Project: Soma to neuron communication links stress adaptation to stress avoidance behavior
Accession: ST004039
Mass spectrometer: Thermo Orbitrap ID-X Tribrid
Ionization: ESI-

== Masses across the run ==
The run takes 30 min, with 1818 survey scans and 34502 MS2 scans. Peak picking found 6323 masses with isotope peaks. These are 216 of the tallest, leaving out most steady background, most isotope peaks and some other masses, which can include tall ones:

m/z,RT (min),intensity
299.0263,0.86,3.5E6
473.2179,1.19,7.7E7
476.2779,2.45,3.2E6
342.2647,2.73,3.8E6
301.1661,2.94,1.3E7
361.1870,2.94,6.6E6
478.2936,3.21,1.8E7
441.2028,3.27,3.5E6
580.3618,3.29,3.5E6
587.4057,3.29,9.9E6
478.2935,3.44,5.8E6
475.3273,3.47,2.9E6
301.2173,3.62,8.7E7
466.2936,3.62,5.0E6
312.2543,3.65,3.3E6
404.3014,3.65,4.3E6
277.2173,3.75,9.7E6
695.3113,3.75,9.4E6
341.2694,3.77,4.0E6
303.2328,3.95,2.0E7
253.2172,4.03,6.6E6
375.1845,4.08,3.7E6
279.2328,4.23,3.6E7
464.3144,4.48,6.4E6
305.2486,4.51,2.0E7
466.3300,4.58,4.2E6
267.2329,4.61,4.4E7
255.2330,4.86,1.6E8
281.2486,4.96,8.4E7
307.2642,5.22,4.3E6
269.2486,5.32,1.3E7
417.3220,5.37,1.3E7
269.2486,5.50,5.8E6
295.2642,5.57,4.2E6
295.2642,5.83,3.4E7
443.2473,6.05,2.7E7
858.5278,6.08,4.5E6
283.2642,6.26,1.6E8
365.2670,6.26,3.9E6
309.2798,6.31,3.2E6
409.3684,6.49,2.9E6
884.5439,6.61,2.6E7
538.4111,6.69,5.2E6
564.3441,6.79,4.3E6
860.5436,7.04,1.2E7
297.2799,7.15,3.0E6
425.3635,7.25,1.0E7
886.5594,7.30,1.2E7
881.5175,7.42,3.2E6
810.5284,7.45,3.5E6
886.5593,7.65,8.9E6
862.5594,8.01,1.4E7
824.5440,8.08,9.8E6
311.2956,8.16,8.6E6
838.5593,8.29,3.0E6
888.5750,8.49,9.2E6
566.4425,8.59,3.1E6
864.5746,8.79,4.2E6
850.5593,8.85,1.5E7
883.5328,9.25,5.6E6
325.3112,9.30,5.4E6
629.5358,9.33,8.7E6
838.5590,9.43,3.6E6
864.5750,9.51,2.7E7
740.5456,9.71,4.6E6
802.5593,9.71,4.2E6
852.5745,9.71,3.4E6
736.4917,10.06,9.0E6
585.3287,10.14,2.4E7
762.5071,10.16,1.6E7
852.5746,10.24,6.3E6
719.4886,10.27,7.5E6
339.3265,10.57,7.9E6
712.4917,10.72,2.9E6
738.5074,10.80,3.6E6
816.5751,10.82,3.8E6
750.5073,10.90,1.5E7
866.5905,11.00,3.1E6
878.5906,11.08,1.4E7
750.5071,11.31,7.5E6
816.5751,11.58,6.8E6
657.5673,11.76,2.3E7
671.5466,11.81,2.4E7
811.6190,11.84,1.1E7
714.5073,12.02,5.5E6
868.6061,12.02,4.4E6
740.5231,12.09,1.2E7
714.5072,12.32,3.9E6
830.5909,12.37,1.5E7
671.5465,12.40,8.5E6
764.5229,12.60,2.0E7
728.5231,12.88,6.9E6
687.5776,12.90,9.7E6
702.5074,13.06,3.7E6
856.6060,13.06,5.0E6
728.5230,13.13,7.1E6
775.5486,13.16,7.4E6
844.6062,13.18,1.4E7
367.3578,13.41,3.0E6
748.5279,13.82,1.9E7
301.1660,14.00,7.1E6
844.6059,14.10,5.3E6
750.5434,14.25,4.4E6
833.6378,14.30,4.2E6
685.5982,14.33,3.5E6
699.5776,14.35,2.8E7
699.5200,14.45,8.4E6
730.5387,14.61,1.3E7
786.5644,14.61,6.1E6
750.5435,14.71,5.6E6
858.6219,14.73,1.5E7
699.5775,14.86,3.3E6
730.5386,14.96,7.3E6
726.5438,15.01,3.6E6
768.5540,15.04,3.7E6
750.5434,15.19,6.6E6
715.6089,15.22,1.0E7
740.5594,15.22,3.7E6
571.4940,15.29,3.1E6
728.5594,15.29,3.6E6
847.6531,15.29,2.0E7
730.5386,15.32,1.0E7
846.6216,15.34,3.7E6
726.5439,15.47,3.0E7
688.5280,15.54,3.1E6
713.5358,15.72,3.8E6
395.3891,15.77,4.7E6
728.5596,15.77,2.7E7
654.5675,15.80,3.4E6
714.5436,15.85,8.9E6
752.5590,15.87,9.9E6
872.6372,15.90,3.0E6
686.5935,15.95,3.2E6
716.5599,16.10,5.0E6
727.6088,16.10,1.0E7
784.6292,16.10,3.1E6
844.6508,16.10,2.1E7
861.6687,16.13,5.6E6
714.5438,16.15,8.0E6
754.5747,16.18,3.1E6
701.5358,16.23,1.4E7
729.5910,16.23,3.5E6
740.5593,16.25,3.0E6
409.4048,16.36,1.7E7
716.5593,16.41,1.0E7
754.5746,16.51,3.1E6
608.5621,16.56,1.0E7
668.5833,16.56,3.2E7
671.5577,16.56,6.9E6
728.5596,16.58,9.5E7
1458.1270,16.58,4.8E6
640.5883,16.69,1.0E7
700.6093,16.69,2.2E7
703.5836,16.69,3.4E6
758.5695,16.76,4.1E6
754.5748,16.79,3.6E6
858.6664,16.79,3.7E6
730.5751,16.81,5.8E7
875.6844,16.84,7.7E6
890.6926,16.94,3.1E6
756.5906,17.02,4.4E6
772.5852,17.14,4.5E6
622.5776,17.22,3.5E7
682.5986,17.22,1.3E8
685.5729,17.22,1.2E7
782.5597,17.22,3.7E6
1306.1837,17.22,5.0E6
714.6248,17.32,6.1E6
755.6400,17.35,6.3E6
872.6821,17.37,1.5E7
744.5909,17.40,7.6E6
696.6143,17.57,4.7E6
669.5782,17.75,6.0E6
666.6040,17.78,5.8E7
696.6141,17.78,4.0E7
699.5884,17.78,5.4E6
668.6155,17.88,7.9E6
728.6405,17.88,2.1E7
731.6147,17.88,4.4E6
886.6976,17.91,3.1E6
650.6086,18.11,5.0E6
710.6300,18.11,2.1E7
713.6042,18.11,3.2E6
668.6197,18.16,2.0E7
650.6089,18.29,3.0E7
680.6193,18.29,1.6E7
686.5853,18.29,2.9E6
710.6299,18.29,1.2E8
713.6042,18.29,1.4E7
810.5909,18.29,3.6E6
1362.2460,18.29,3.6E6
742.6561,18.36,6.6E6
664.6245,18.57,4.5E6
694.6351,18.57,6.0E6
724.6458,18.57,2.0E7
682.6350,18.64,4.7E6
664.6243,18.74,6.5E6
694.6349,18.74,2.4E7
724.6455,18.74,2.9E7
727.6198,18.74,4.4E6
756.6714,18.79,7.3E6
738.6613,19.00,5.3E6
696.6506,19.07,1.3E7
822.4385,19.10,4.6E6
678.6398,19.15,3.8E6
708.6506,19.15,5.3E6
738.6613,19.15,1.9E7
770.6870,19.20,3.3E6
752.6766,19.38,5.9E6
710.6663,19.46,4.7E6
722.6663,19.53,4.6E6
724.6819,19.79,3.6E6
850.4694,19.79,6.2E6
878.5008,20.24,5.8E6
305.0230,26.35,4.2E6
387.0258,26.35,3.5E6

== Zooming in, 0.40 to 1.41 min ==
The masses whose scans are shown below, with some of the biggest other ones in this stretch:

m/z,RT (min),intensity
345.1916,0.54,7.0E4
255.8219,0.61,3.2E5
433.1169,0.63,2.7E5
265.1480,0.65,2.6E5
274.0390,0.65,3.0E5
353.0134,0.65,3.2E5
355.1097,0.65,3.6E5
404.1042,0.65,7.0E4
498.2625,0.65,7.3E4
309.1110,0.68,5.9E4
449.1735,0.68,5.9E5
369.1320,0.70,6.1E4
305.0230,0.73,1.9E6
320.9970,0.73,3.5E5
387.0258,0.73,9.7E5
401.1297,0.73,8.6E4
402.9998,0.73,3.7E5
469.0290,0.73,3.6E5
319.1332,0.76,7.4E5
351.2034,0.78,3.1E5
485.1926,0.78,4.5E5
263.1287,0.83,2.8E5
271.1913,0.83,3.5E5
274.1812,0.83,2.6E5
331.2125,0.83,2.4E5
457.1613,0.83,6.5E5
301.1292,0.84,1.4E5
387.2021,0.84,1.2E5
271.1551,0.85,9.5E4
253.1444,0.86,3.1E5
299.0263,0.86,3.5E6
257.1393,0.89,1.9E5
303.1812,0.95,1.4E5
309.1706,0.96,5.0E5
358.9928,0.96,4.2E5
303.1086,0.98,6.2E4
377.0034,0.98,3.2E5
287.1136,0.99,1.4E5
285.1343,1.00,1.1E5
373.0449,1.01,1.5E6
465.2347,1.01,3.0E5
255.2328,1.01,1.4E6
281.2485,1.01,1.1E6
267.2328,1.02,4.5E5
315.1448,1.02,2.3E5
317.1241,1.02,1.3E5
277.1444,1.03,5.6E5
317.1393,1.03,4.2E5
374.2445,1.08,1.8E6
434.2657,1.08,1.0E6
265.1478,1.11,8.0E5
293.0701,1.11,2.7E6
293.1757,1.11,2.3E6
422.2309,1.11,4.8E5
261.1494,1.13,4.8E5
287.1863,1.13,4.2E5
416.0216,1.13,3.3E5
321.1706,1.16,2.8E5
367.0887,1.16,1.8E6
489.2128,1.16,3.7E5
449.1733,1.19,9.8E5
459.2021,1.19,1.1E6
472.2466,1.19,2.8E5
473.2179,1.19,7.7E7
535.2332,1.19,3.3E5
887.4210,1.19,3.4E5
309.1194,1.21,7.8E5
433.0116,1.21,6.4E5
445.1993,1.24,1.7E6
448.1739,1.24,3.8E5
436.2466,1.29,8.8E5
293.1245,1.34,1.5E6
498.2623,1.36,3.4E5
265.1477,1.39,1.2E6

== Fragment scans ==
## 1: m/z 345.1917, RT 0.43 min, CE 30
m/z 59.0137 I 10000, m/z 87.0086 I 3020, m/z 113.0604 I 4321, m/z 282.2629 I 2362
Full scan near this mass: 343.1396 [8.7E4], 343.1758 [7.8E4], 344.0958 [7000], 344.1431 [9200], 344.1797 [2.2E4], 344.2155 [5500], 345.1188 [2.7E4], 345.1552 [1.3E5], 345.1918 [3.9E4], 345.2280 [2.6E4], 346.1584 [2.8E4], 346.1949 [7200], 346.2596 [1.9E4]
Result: Tentative composition C17H29O7-. Estimated probability 0.78. The spectrum may be mixed.
Fragment ions:
- m/z 59.0137 C2H3O2-
- m/z 87.0086 C3H3O3-
- m/z 113.0604 C6H9O2-

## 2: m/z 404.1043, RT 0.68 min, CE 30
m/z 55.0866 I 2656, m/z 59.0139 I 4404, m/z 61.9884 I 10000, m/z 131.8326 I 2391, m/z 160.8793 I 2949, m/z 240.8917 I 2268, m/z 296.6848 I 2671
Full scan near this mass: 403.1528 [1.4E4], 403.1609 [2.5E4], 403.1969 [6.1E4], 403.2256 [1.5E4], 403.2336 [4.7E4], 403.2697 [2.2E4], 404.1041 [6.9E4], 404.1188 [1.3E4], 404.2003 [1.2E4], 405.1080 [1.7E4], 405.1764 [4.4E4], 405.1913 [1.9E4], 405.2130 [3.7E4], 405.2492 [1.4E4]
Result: Candidate ion formulas, none certain: C12H22NO14-, score 0.30.

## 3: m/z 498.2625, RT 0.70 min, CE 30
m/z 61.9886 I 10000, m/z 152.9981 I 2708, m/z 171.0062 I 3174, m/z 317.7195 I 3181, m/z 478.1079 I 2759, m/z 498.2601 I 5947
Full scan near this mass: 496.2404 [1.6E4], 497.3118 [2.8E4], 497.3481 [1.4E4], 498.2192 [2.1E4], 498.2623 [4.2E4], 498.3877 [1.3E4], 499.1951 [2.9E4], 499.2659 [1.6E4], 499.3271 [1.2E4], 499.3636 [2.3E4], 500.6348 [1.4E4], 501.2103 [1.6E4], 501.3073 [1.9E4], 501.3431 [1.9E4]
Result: Tentative composition C25H41NO7P-. The call may need more than this one scan. Estimated probability 0.77.
Fragment ions:
- m/z 171.0062 C3H8O6P-
- m/z 498.2601 C25H41NO7P- precursor

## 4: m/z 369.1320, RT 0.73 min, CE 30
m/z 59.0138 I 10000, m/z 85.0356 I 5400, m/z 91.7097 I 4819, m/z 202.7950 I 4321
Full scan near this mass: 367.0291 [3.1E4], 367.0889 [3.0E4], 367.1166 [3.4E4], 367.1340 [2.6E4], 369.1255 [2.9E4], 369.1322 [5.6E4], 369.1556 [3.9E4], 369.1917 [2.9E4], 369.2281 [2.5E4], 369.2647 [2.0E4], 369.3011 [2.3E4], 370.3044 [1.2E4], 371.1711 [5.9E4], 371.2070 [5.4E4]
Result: Tentative composition C15H26ClO8-. This ion alone may not settle the call. Much of the strong signal is not assigned to this ion. The spectrum may be mixed.

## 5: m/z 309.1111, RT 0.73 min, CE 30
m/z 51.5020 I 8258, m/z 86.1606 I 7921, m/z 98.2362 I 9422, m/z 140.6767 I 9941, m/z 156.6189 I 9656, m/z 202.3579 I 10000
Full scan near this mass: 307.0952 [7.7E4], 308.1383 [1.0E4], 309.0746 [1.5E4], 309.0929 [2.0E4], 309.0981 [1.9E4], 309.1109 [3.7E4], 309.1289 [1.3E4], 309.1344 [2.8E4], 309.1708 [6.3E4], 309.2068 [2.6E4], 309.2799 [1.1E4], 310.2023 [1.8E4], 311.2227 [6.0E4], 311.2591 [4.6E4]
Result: Tentative composition C13H22ClO6-. This ion alone may not settle the call. Much of the strong signal is not assigned to this ion. The spectrum may be mixed.

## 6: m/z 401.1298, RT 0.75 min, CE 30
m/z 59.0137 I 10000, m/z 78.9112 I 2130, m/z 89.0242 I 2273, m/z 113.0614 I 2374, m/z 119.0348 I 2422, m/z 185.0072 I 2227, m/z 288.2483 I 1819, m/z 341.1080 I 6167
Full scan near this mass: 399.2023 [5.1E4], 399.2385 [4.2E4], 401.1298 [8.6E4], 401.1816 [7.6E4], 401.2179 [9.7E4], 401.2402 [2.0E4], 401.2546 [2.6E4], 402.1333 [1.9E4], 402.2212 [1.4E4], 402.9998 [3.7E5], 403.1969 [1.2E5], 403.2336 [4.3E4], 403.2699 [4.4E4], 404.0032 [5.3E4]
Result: Ion formula C14H25O13-; adduct and structure open. Estimated probability 0.98. The spectrum may be mixed.
Fragment ions:
- m/z 59.0137 C2H3O2-
- m/z 89.0242 C3H5O3-
- m/z 113.0614 C6H9O2-
- m/z 119.0348 C4H7O4-
- m/z 341.1080 C12H21O11-
Candidates for C12H22O11 [M+CH3COO]-, with the chance of each:
- OCC(O)C1OC(OC2OC(CO)C(O)C(O)C2O)C(O)C1O, p=14%
- Trehalose, OCC1OC(OC2OC(CO)C(O)C(O)C2O)C(O)C(O)C1O, p=6%
- Kojibiose, O=CC(OC1OC(CO)C(O)C(O)C1O)C(O)C(O)C(O)CO, p=3%
- something else, p=77%

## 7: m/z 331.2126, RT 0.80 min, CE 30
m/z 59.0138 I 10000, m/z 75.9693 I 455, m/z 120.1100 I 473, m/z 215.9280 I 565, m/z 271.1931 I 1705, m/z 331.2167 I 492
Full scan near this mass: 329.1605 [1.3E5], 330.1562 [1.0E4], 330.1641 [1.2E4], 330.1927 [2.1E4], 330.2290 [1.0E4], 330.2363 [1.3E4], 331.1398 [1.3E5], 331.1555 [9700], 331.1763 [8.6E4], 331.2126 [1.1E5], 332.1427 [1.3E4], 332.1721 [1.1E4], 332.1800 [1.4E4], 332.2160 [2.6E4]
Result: Tentative composition C17H31O6-. Estimated probability 0.89. The spectrum may be mixed.
Fragment ions:
- m/z 59.0138 C2H3O2-

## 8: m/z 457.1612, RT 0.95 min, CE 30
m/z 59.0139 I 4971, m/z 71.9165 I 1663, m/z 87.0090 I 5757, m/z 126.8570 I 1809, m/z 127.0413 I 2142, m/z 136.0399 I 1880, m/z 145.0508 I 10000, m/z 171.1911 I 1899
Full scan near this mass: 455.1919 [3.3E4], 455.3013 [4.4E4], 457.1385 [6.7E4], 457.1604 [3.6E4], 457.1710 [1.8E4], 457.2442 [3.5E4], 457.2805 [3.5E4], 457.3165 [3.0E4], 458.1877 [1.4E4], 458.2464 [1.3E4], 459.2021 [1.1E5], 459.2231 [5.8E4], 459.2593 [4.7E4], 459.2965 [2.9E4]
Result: No confident match or formula. The spectrum may be mixed.

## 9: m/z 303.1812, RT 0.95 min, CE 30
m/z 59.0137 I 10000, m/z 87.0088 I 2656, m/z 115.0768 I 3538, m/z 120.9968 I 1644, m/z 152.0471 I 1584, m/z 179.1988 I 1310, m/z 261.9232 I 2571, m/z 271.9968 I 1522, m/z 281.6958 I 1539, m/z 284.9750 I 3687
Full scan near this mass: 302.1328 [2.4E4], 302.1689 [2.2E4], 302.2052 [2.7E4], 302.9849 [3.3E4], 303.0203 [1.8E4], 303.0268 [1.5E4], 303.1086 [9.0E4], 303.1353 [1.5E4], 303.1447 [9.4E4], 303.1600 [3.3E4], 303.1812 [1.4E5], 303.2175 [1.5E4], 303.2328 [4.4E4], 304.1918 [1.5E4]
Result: Ion formula C15H27O6-; adduct and structure open. A better scan would help confirm this. Estimated probability 0.92. The spectrum may be mixed.
Fragment ions:
- m/z 59.0137 C2H3O2-
- m/z 87.0088 C3H3O3-
- m/z 115.0768 C6H11O2-
- m/z 152.0471 C8H8O3-•

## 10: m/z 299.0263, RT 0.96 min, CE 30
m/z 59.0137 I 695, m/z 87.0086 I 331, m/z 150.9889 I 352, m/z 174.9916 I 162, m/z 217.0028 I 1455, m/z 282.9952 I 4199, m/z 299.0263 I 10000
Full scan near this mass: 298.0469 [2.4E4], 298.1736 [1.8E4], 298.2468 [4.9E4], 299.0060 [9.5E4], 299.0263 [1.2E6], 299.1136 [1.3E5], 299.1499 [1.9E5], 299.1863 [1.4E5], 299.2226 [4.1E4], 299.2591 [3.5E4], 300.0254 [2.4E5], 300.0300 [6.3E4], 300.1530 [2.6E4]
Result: No confident match or formula.

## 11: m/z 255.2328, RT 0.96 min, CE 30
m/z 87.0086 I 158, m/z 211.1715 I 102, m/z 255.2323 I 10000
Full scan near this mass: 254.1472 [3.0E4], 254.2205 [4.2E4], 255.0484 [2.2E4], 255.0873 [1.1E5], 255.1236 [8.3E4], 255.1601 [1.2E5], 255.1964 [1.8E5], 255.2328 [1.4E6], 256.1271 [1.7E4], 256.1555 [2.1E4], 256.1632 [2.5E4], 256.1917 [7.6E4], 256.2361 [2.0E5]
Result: Tentative composition C16H31O2-. A better scan would help confirm this.

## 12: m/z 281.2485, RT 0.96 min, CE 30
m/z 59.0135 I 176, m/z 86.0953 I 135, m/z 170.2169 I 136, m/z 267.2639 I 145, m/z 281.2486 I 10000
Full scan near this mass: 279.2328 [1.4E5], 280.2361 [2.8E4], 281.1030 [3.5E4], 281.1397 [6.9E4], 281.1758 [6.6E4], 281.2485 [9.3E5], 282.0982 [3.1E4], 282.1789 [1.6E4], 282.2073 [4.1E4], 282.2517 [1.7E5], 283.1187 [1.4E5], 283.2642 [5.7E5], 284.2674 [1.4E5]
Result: Tentative composition C18H33O2-.

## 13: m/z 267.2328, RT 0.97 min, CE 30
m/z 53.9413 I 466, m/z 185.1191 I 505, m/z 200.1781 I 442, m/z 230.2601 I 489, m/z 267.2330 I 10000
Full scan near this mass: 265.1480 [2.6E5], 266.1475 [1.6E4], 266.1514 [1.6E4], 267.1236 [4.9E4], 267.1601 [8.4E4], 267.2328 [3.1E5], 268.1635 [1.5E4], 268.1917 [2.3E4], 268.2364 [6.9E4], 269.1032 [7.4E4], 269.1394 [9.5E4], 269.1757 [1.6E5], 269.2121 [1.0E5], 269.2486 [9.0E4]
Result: Tentative composition C17H31O2-. A better scan would help confirm this.

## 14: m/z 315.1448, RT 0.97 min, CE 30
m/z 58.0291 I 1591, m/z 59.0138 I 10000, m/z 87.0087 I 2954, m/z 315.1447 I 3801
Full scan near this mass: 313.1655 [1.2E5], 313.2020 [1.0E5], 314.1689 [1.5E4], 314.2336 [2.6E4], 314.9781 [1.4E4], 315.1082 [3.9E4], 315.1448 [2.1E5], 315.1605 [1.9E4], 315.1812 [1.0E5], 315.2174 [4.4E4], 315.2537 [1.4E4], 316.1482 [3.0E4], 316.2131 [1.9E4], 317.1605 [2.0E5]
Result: Ion formula C15H23O7-; adduct and structure open. A better scan would help confirm this. Estimated probability 0.93. The spectrum may be mixed.
Fragment ions:
- m/z 59.0138 C2H3O2-
- m/z 87.0087 C3H3O3-
- m/z 315.1447 C15H23O7- precursor

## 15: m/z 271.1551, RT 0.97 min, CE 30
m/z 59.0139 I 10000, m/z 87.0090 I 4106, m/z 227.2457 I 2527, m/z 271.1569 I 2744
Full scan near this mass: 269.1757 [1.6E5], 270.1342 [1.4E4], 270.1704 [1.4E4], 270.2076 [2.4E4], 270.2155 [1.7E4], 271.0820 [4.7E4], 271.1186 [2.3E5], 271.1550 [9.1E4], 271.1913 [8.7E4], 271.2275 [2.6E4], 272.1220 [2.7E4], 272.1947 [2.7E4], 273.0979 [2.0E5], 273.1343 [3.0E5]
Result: Tentative composition C14H23O5-. Estimated probability 0.85. The spectrum may be mixed.
Fragment ions:
- m/z 59.0139 C2H3O2-
- m/z 87.0090 C3H3O3-
- m/z 271.1569 C14H23O5- precursor

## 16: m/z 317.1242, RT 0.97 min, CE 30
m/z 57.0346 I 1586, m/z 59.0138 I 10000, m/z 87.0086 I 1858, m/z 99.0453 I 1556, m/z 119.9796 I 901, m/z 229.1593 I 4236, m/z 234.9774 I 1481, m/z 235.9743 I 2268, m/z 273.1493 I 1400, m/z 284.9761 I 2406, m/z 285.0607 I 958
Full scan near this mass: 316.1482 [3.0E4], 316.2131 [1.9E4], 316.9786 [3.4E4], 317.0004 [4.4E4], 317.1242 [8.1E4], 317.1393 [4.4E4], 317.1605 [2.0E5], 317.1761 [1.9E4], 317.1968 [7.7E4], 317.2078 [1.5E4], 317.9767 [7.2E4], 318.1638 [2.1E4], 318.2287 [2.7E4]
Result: Tentative composition C14H21O8-. A better scan would help confirm this. Estimated probability 0.82. The spectrum may be mixed.
Fragment ions:
- m/z 57.0346 C3H5O-
- m/z 59.0138 C2H3O2-
- m/z 87.0086 C3H3O3-
- m/z 99.0453 C5H7O2-

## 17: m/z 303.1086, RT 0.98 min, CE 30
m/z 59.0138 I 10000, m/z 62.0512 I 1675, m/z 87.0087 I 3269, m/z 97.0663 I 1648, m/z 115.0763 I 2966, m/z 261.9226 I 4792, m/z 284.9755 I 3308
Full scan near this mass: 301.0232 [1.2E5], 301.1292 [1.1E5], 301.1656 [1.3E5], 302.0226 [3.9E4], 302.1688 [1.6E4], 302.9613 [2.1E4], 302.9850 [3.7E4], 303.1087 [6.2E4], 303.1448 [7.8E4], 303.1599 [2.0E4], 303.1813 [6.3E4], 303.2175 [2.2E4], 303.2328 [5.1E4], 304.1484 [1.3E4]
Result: Tentative composition C13H19O8-. A better scan would help confirm this. Estimated probability 0.83. The spectrum may be mixed.
Fragment ions:
- m/z 59.0138 C2H3O2-
- m/z 87.0087 C3H3O3-
- m/z 97.0663 C6H9O-
- m/z 115.0763 C6H11O2-

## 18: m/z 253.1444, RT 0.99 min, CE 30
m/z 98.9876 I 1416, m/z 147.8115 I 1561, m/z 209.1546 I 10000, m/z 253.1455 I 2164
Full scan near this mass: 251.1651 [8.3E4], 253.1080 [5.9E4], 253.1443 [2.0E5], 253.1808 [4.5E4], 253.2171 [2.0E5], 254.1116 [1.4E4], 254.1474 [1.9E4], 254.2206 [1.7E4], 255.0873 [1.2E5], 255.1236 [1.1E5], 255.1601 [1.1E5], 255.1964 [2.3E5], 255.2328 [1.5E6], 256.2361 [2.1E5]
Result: Likely formula C14H22O4 ([M-H]-, ion C14H21O4-). Estimated probability 0.79. The spectrum may be mixed.
Fragment ions:
- m/z 209.1546 C13H21O2-
- m/z 253.1455 C14H21O4- precursor
Candidates for C14H22O4 [M-H]-, with the chance of each:
- C=C1C(=O)OC(CCCCCCCC)C1C(=O)O, p=26%
- 4-methyl-2-octyl-5-oxo-2H-furan-3-carboxylic acid, CCCCCCCCC1OC(=O)C(C)=C1C(=O)O, p=3%
- something else, p=71%

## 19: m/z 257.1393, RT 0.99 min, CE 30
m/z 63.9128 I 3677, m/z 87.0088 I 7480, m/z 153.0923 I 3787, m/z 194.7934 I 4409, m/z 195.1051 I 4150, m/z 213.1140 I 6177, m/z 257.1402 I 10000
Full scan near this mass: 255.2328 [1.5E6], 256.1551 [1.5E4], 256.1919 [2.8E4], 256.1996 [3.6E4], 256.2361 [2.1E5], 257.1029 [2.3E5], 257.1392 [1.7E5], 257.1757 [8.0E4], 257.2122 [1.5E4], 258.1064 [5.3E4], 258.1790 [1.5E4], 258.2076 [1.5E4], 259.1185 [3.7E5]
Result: Ion formula C13H21O5-; adduct and structure open. A better scan would help confirm this. Estimated probability 0.95. The spectrum may be mixed.
Fragment ions:
- m/z 87.0088 C3H3O3-
- m/z 153.0923 C9H13O2-
- m/z 213.1140 C11H17O4-
- m/z 257.1402 C13H21O5- precursor

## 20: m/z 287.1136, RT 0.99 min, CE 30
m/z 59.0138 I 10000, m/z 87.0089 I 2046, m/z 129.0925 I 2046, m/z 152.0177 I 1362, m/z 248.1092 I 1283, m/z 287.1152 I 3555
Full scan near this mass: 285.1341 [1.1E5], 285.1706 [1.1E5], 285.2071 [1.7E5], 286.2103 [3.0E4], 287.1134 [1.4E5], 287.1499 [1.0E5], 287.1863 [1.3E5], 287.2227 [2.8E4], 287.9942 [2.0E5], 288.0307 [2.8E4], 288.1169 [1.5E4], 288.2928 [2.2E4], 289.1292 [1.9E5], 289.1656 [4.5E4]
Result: Tentative composition C13H19O7-. Estimated probability 0.78. The spectrum may be mixed.
Fragment ions:
- m/z 59.0138 C2H3O2-
- m/z 87.0089 C3H3O3-
- m/z 129.0925 C7H13O2-
- m/z 287.1152 C13H19O7- precursor

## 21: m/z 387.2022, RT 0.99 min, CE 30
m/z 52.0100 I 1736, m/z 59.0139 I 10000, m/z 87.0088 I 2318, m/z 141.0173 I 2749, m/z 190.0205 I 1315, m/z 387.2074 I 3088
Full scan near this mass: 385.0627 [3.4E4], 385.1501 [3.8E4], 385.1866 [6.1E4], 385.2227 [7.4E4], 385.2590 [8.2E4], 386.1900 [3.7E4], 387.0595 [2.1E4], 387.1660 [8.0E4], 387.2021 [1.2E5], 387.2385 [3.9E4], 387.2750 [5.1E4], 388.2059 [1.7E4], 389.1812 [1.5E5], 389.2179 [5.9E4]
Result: Tentative composition C19H31O8-. Estimated probability 0.67. The spectrum may be mixed.
Fragment ions:
- m/z 59.0139 C2H3O2-
- m/z 87.0088 C3H3O3-

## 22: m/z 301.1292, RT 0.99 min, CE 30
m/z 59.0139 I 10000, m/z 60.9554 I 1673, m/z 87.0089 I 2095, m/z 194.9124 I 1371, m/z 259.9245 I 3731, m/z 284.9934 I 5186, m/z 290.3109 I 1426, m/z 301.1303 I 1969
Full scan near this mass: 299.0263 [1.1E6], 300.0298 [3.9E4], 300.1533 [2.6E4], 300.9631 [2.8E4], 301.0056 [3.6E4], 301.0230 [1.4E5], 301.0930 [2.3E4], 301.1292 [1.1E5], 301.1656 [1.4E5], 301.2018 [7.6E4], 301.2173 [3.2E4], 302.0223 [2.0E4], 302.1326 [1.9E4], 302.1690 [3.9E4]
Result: Tentative composition C14H21O7-. A better scan would help confirm this. The spectrum may be mixed.

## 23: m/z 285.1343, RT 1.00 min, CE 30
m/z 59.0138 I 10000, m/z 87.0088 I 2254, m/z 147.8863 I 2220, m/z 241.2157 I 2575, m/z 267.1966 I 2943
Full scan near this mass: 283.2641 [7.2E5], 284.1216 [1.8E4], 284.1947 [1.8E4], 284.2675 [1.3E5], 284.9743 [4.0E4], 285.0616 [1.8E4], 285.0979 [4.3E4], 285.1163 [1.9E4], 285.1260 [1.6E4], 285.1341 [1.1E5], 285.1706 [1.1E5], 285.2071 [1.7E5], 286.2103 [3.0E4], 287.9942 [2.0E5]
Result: Tentative composition C14H21O6-. Estimated probability 0.89. The spectrum may be mixed.
Fragment ions:
- m/z 59.0138 C2H3O2-
- m/z 87.0088 C3H3O3-

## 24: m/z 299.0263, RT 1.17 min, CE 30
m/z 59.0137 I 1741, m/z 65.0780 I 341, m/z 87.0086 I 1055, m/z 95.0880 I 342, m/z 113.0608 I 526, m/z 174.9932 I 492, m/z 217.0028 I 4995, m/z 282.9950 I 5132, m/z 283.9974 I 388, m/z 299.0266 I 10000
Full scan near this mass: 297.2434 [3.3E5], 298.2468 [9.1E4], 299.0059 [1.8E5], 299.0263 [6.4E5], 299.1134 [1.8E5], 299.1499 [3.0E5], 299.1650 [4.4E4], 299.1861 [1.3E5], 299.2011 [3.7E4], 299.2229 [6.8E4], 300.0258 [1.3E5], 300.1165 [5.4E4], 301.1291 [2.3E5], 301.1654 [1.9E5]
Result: No annotation. The spectrum may be mixed.

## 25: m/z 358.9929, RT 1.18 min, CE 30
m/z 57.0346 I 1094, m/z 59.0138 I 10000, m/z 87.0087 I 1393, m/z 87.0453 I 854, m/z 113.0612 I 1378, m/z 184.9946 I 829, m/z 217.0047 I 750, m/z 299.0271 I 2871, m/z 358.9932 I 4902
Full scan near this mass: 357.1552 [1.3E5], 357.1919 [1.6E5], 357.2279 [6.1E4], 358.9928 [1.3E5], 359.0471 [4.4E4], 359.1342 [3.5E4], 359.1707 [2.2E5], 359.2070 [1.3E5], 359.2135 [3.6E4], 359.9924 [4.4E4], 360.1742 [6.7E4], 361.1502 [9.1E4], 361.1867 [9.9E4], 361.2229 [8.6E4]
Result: Candidate ion formulas, none certain: C13H12ClN2O4S2-, score 0.63. The first would be C13H13ClN2O4S2 as [M-H]-. Under C13H12ClN2O4S2-: peaks explained: 299.0271 C12H12ClN2O3S-, 113.0612 C6H9O2-, 87.0453 C4H7O2-, 87.0087 C3H3O3-, 59.0138 C2H3O2-, 57.0346 C3H5O-. The spectrum may be mixed.

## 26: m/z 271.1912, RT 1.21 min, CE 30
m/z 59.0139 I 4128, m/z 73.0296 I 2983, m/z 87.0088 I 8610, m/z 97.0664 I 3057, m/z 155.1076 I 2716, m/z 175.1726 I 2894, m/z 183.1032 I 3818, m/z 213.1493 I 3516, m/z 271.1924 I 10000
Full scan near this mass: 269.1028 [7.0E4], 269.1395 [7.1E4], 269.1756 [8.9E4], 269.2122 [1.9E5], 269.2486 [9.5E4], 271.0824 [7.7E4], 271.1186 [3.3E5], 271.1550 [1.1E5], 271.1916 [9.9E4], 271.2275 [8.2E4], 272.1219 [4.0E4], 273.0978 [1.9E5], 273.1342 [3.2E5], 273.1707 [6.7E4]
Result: Ion formula C15H27O4-; adduct and structure open. Estimated probability 1.00.
Fragment ions:
- m/z 59.0139 C2H3O2-
- m/z 73.0296 C3H5O2-
- m/z 87.0088 C3H3O3-
- m/z 97.0664 C6H9O-
- m/z 155.1076 C9H15O2-
- m/z 183.1032 C10H15O3-
- m/z 213.1493 C12H21O3-
- m/z 271.1924 C15H27O4- precursor

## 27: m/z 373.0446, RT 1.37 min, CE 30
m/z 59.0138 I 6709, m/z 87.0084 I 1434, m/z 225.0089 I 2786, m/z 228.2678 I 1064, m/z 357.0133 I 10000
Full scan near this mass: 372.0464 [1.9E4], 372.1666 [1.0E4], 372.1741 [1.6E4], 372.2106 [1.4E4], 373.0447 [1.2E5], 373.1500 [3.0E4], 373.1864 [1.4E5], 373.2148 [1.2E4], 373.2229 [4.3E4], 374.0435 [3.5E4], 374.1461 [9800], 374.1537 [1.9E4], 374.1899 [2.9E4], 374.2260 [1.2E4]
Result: No annotation. The spectrum may be mixed.

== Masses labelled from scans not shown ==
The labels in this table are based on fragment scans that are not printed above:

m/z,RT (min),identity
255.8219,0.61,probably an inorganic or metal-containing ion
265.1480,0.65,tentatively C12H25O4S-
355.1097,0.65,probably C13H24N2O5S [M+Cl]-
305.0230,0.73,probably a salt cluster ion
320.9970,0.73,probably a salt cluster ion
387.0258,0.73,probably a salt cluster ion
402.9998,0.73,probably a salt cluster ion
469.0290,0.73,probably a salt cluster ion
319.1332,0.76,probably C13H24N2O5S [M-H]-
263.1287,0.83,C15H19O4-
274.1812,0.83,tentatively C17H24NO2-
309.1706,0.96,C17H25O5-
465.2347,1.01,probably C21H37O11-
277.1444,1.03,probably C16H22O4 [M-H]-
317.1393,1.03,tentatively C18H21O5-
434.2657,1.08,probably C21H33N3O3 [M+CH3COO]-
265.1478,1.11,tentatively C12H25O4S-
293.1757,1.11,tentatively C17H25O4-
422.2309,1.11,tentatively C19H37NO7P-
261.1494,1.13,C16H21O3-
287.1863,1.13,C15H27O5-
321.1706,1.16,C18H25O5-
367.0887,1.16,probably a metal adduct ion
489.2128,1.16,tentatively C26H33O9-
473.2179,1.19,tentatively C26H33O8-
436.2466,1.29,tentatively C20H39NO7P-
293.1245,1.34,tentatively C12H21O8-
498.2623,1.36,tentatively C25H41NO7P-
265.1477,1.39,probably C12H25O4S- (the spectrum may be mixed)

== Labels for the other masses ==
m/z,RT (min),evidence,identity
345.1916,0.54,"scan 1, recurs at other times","tentatively C17H29O7- (the spectrum may be mixed) (perhaps background, or a peak's tail)"
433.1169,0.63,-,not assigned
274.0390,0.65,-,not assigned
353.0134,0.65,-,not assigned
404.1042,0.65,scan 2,not assigned
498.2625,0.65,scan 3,tentatively C25H41NO7P-
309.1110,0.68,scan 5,tentatively C13H22ClO6- (the spectrum may be mixed)
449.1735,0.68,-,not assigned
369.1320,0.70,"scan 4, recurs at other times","tentatively C15H26ClO8- (the spectrum may be mixed) (perhaps background, or a peak's tail)"
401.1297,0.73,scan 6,C14H25O13- (the spectrum may be mixed)
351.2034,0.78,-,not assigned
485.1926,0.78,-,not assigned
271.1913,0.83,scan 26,C15H27O4-
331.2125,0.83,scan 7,tentatively C17H31O6- (the spectrum may be mixed)
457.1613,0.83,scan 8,not assigned
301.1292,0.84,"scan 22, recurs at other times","tentatively C14H21O7- (the spectrum may be mixed) (perhaps background, or a peak's tail)"
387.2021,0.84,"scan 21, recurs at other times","tentatively C19H31O8- (the spectrum may be mixed) (perhaps background, or a peak's tail)"
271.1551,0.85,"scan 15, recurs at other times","tentatively C14H23O5- (the spectrum may be mixed) (perhaps background, or a peak's tail)"
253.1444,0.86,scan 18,probably C14H22O4 [M-H]- (the spectrum may be mixed)
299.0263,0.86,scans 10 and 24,not assigned
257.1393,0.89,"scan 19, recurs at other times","probably C13H21O5- (the spectrum may be mixed) (perhaps background, or a peak's tail)"
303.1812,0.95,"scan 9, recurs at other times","probably C15H27O6- (the spectrum may be mixed) (perhaps background, or a peak's tail)"
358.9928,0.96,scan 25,not assigned
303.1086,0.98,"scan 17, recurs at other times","tentatively C13H19O8- (the spectrum may be mixed) (perhaps background, or a peak's tail)"
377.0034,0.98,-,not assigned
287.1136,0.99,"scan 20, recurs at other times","tentatively C13H19O7- (the spectrum may be mixed) (perhaps background, or a peak's tail)"
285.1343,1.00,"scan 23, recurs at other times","tentatively C14H21O6- (the spectrum may be mixed) (perhaps background, or a peak's tail)"
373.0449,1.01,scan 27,not assigned
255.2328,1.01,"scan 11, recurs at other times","tentatively C16H31O2- (perhaps background, or a peak's tail)"
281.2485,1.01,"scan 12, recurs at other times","tentatively C18H33O2- (perhaps background, or a peak's tail)"
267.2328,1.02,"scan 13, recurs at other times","tentatively C17H31O2- (perhaps background, or a peak's tail)"
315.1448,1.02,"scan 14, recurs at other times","probably C15H23O7- (the spectrum may be mixed) (perhaps background, or a peak's tail)"
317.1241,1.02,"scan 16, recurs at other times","tentatively C14H21O8- (the spectrum may be mixed) (perhaps background, or a peak's tail)"
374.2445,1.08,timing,probably [M-H]- of the molecule that gives 434.2657 (C21H33N3O3)
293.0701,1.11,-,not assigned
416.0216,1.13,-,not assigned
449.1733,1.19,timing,probably [M+Cl]- of the molecule that gives 473.2179 (tentatively C24H30O6)
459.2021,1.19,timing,probably [M+HCOO]- of the molecule that gives 473.2179 (tentatively C24H30O6)
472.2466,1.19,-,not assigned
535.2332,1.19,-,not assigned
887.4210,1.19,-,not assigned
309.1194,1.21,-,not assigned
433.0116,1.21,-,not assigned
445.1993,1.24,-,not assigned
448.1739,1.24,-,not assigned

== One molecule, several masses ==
- At 1.08 min, 2 masses probably come from one molecule, C21H33N3O3: 434.2657 [M+CH3COO]- and 374.2445 [M-H]-.
- At 1.19 min, 3 masses probably come from one molecule, C24H30O6: 473.2179 [M+CH3COO]-, 459.2021 [M+HCOO]- and 449.1733 [M+Cl]-.